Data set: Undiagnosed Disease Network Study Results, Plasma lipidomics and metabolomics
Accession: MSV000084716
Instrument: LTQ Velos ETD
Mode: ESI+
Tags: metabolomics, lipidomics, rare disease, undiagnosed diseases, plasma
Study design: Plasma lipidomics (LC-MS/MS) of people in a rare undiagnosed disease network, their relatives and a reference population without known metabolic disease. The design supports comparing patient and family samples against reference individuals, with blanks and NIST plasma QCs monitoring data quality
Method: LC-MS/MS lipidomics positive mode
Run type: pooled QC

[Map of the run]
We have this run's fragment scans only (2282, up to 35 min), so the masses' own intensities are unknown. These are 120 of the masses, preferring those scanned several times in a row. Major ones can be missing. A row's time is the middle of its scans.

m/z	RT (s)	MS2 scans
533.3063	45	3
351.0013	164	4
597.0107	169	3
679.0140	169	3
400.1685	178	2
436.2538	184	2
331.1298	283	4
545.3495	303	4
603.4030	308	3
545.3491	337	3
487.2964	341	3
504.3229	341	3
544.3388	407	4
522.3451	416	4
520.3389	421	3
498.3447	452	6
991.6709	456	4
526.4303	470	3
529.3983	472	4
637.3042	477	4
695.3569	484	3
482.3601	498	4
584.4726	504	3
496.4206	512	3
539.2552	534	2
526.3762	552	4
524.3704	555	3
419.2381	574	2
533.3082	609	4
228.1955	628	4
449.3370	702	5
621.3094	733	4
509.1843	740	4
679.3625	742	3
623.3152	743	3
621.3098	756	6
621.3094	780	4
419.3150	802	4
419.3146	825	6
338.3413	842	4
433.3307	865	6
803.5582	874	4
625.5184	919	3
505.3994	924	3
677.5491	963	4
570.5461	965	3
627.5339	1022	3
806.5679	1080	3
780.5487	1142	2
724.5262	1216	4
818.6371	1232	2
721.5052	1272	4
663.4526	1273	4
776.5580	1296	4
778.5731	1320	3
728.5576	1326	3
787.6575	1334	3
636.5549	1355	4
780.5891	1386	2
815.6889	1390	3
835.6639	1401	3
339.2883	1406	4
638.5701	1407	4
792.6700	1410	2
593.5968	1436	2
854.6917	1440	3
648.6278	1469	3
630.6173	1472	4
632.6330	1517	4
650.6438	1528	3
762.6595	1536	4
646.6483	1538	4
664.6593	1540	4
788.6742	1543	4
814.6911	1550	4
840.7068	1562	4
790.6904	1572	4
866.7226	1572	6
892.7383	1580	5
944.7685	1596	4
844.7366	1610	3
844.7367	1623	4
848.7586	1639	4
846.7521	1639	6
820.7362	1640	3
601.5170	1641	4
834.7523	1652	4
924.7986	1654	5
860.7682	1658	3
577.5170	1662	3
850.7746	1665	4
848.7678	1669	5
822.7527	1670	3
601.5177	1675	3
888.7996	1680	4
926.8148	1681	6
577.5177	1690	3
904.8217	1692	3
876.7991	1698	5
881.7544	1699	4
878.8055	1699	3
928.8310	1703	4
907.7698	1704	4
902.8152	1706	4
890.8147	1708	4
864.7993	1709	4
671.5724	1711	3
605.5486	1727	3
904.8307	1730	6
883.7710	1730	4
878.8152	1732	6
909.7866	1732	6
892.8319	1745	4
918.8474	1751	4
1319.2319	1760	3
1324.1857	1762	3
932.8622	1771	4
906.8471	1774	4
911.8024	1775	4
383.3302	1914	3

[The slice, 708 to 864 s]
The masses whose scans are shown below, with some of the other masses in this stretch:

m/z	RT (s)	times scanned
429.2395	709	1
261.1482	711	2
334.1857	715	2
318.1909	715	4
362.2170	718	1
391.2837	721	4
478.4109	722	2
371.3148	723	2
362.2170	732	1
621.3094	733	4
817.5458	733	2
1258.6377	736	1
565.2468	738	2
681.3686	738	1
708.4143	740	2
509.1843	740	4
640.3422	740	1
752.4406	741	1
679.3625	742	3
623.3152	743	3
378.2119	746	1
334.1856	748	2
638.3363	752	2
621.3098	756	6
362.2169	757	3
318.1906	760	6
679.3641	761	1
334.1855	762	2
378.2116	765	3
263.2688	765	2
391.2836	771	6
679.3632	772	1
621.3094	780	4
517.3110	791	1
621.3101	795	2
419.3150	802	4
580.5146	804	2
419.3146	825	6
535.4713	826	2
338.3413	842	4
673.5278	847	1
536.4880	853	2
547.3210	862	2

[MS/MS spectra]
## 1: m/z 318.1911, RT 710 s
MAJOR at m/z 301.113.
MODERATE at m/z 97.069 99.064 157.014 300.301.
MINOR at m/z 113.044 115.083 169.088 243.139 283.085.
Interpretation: Ion formula C15H28NO6+; adduct and structure open. A better scan would help confirm this. Much of the strong signal is not assigned to this ion.

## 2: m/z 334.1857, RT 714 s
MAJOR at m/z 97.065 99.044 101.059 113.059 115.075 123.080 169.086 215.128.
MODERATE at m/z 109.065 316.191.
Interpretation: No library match. Ranked ion formulas (unconfirmed): C15H28NO7+, score 0.52. Assuming C15H28NO7+: fragment formulas: 215.128 C11H19O4+, 169.086 C9H13O3+, 123.080 C8H11O+, 115.075 C6H11O2+, 113.059 C6H9O2+, 109.065 C7H9O+, 101.059 C5H9O2+, 99.044 C5H7O2+, 97.065 C6H9O+.

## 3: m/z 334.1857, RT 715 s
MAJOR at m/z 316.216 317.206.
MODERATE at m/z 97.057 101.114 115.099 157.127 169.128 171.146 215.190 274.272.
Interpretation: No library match. No confident formula.

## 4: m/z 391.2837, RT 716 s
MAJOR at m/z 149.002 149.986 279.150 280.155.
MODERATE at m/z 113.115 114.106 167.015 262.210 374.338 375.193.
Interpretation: Best ion formula, uncertain: C24H39O4+. A better scan would help confirm this. Much of the strong signal is not assigned to this ion.

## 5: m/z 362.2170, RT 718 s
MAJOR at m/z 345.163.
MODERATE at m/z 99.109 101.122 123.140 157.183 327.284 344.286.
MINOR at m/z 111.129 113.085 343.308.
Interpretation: Ion formula C17H32NO7+; adduct and structure open. A better scan would help confirm this.

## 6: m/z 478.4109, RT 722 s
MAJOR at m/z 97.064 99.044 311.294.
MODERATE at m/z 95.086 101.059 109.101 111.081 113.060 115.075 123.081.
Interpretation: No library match. Ranked ion formulas (unconfirmed): C26H56NO6+, score 0.11. Fragments with one fitting formula: 123.081 C8H11O+, 115.075 C6H11O2+, 113.060 C6H9O2+, 111.081 C7H11O+, 109.101 C8H13+, 101.059 C5H9O2+, 99.044 C5H7O2+, 95.086 C7H11+.

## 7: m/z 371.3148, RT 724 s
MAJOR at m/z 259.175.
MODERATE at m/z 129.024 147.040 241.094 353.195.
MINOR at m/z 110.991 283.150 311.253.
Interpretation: Ion formula C22H43O4+; adduct and structure open. A better scan would help confirm this. Much of the strong signal is not assigned to this ion.

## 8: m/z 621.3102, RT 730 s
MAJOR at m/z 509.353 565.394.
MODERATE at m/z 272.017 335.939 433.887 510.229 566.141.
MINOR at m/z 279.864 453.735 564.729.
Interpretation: Ion formula C33H51O7P2+; adduct and structure open. A better scan would help confirm this. Much of the strong signal is not assigned to this ion.

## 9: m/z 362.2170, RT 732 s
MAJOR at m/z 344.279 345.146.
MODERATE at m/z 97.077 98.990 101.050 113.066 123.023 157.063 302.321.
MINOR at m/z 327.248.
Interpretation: Ion formula C17H32NO7+; adduct and structure open. A better scan would help confirm this.

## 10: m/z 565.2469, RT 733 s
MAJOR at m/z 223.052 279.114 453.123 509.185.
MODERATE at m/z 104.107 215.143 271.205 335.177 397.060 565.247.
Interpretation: Best ion formula, uncertain: C29H43O7P2+.
Annotated peaks: 215.143: C15H19O+; 223.052: C11H12O3P+; 271.205: C19H27O+; 279.114: C15H20O3P+; 335.177: C19H28O3P+; 397.060: C17H19O7P2+; 453.123: C21H27O7P2+; 509.185: C25H35O7P2+ loss of C4H8; 565.247: precursor

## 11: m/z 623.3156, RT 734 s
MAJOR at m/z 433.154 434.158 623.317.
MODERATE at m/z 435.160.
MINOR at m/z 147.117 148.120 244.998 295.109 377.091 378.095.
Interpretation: Best ion formula, uncertain: C33H51O7P2+. What was isolated is the M+2 isotope of that ion.

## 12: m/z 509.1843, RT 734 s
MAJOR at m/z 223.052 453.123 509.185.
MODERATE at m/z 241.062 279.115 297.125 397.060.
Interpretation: Reads as metal adduct ion.

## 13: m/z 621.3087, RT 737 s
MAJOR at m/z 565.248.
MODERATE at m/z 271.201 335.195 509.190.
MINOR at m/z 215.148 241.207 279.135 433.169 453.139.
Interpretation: Ion C33H51O7P2+, likely [M+H]+ of C33H50O7P2; structure open. A better scan would help confirm this.
Annotated peaks: 433.169: C23H31O4P2+; 565.248: C29H43O7P2+ loss of C4H8
Ranked candidates for C33H50O7P2 [M+H]+: CC(C)(C)c1ccc(OP2OCC3(CO2)COP(=O)(Oc2ccc(C(C)(C)C)cc2C(C)(C)C)OC3)c(C(C)(C)C)c1: 0.29; CC(C)(C)c1ccc(OP2(=O)OCC3(CO2)COP(=O)(c2ccc(C(C)(C)C)cc2C(C)(C)C)OC3)c(C(C)(C)C)c1 (in silico): 0.03; not listed: 0.68

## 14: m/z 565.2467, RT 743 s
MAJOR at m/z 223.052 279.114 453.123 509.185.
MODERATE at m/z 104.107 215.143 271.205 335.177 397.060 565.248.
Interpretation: Best ion formula, uncertain: C29H43O7P2+.
Annotated peaks: 215.143: C15H19O+; 223.052: C11H12O3P+; 271.205: C19H27O+; 279.114: C15H20O3P+; 335.177: C19H28O3P+; 397.060: C17H19O7P2+; 453.123: C21H27O7P2+; 509.185: C25H35O7P2+ loss of C4H8; 565.248: precursor

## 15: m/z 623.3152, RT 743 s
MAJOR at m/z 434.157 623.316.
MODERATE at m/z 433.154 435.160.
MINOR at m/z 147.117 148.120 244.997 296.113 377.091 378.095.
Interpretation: Best ion formula, uncertain: C33H51O7P2+. What was isolated is the M+2 isotope of that ion.

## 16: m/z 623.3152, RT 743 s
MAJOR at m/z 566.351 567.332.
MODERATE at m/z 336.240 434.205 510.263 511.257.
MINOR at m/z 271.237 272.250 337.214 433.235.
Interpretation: Best ion formula, uncertain: C33H51O7P2+. What was isolated is the M+2 isotope of that ion.

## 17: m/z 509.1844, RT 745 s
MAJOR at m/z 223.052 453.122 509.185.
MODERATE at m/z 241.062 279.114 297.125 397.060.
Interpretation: Reads as metal adduct ion.

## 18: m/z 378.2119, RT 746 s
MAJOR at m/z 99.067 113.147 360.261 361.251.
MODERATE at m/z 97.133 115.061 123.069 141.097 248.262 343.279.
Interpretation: Best ion formula, uncertain: C17H32NO8+. A better scan would help confirm this.

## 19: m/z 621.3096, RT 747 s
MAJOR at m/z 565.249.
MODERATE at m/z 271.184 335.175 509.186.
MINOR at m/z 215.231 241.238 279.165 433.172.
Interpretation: Ion C33H51O7P2+, likely [M+H]+ of C33H50O7P2; structure open. A better scan would help confirm this.
Annotated peaks: 335.175: C12H33O6P2+; 509.186: C25H35O7P2+; 565.249: C29H43O7P2+ loss of C4H8
Ranked candidates for C33H50O7P2 [M+H]+: CC(C)(C)c1ccc(OP2OCC3(CO2)COP(=O)(Oc2ccc(C(C)(C)C)cc2C(C)(C)C)OC3)c(C(C)(C)C)c1: 0.29; CC(C)(C)c1ccc(OP2(=O)OCC3(CO2)COP(=O)(c2ccc(C(C)(C)C)cc2C(C)(C)C)OC3)c(C(C)(C)C)c1 (in silico): 0.03; not listed: 0.68

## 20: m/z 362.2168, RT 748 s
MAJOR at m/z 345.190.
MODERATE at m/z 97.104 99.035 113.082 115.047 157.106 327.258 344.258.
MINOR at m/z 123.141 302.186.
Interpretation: Ion formula C17H32NO7+; adduct and structure open. A better scan would help confirm this.

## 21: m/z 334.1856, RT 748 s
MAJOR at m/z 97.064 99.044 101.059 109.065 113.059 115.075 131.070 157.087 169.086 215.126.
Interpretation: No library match. Ranked ion formulas (unconfirmed): C15H28NO7+, score 0.50. Fragments with one fitting formula: 131.070 C6H11O3+, 115.075 C6H11O2+, 113.059 C6H9O2+, 109.065 C7H9O+.

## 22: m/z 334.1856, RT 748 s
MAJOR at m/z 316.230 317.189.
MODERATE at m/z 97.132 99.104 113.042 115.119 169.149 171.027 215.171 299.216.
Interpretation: Ion formula C15H28NO7+; adduct and structure open. A better scan would help confirm this.

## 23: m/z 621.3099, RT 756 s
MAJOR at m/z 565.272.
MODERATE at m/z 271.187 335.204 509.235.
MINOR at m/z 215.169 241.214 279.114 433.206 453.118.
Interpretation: Ion formula C33H51O7P2+; adduct and structure open. A better scan would help confirm this. Much of the strong signal is not assigned to this ion.

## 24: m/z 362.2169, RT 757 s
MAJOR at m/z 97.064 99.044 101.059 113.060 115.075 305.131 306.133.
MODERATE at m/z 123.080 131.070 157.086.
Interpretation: Ion formula C17H32NO7+; adduct and structure open. A better scan would help confirm this.
Annotated peaks: 97.064: C6H9O+; 99.044: C5H7O2+; 101.059: C5H9O2+; 113.060: C6H9O2+; 115.075: C6H11O2+; 123.080: C8H11O+; 131.070: C6H11O3+; 157.086: C8H13O3+

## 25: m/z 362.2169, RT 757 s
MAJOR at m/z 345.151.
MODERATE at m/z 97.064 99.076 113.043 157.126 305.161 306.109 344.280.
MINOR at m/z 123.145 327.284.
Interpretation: Ion formula C17H32NO7+; adduct and structure open. A better scan would help confirm this.

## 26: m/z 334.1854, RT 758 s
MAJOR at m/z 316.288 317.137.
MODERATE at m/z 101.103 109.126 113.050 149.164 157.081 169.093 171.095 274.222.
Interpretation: Ion formula C15H28NO7+; adduct and structure open. A better scan would help confirm this. Much of the strong signal is not assigned to this ion.

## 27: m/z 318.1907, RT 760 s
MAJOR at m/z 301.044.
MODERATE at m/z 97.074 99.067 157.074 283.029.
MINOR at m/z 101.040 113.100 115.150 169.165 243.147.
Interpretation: Ion formula C15H28NO6+; adduct and structure open. A better scan would help confirm this. Much of the strong signal is not assigned to this ion.

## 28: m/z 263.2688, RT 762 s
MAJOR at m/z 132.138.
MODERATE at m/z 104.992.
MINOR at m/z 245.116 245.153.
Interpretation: Best ion formula, uncertain: C14H35N2O2+.
Annotated peaks: 132.138: C7H18NO+

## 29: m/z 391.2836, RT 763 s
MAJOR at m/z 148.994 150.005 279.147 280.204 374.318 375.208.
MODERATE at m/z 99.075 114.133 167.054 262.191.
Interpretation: Best ion formula, uncertain: C24H39O4+. Much of the strong signal is not assigned to this ion.

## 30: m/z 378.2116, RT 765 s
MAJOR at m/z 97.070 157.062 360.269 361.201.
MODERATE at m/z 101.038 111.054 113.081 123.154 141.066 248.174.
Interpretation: Best ion formula, uncertain: C17H32NO8+. A better scan would help confirm this.

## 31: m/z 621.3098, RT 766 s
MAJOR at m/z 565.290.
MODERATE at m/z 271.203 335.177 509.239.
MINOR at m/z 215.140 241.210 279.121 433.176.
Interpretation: Ion formula C33H51O7P2+; adduct and structure open. A better scan would help confirm this. Much of the strong signal is not assigned to this ion.

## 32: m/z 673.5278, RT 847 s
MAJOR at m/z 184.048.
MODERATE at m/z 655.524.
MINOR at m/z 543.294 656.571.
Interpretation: Best ion formula, uncertain: C37H74N2O6P+. A better scan would help confirm this.

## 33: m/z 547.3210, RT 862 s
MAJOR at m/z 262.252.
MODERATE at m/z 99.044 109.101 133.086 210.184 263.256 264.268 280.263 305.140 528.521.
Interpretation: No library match. No confident formula. Fragments with one fitting formula: 133.086 C6H13O3+, 109.101 C8H13+, 99.044 C5H7O2+. Often a marker: 133.086 (polyethylene glycol unit); isomers are possible.

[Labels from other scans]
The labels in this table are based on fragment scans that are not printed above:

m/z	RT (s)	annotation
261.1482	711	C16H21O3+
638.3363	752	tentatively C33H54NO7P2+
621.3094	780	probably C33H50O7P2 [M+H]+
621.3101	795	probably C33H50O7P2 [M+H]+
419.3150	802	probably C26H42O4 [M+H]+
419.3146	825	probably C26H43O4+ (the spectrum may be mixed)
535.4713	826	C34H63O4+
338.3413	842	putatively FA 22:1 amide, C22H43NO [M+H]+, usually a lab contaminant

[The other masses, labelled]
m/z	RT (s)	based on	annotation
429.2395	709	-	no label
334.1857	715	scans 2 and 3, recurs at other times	no label (perhaps background, or a peak's tail)
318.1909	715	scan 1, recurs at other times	probably C15H28NO6+ (the spectrum may be mixed) (perhaps background, or a peak's tail)
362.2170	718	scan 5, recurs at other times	probably C17H32NO7+ (perhaps background, or a peak's tail)
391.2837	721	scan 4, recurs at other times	tentatively C24H39O4+ (the spectrum may be mixed) (perhaps background, or a peak's tail)
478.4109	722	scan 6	no label
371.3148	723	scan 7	probably C22H43O4+ (the spectrum may be mixed)
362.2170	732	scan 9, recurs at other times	probably C17H32NO7+ (perhaps background, or a peak's tail)
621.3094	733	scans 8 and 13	probably C33H50O7P2 [M+H]+
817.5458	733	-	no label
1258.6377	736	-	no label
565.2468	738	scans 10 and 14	tentatively C29H43O7P2+
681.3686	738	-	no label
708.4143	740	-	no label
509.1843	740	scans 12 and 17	probably a metal adduct ion
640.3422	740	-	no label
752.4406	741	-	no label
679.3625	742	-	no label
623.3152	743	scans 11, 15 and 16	perhaps an isotope peak of C33H51O7P2+
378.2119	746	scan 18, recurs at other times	tentatively C17H32NO8+ (perhaps background, or a peak's tail)
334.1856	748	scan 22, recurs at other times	probably C15H28NO7+ (perhaps background, or a peak's tail)
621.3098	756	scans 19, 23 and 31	probably C33H50O7P2 [M+H]+
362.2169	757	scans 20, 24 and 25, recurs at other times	probably C17H32NO7+ (perhaps background, or a peak's tail)
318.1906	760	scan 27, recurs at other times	probably C15H28NO6+ (the spectrum may be mixed) (perhaps background, or a peak's tail)
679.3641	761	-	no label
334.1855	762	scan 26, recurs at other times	probably C15H28NO7+ (the spectrum may be mixed) (perhaps background, or a peak's tail)
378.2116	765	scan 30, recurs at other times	tentatively C17H32NO8+ (perhaps background, or a peak's tail)
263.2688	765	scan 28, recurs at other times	tentatively C14H35N2O2+ (perhaps background, or a peak's tail)
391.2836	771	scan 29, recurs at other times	tentatively C24H39O4+ (the spectrum may be mixed) (perhaps background, or a peak's tail)
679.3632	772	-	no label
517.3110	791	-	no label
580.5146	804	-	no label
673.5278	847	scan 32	tentatively C37H74N2O6P+
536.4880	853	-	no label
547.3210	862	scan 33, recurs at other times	no label (perhaps background, or a peak's tail)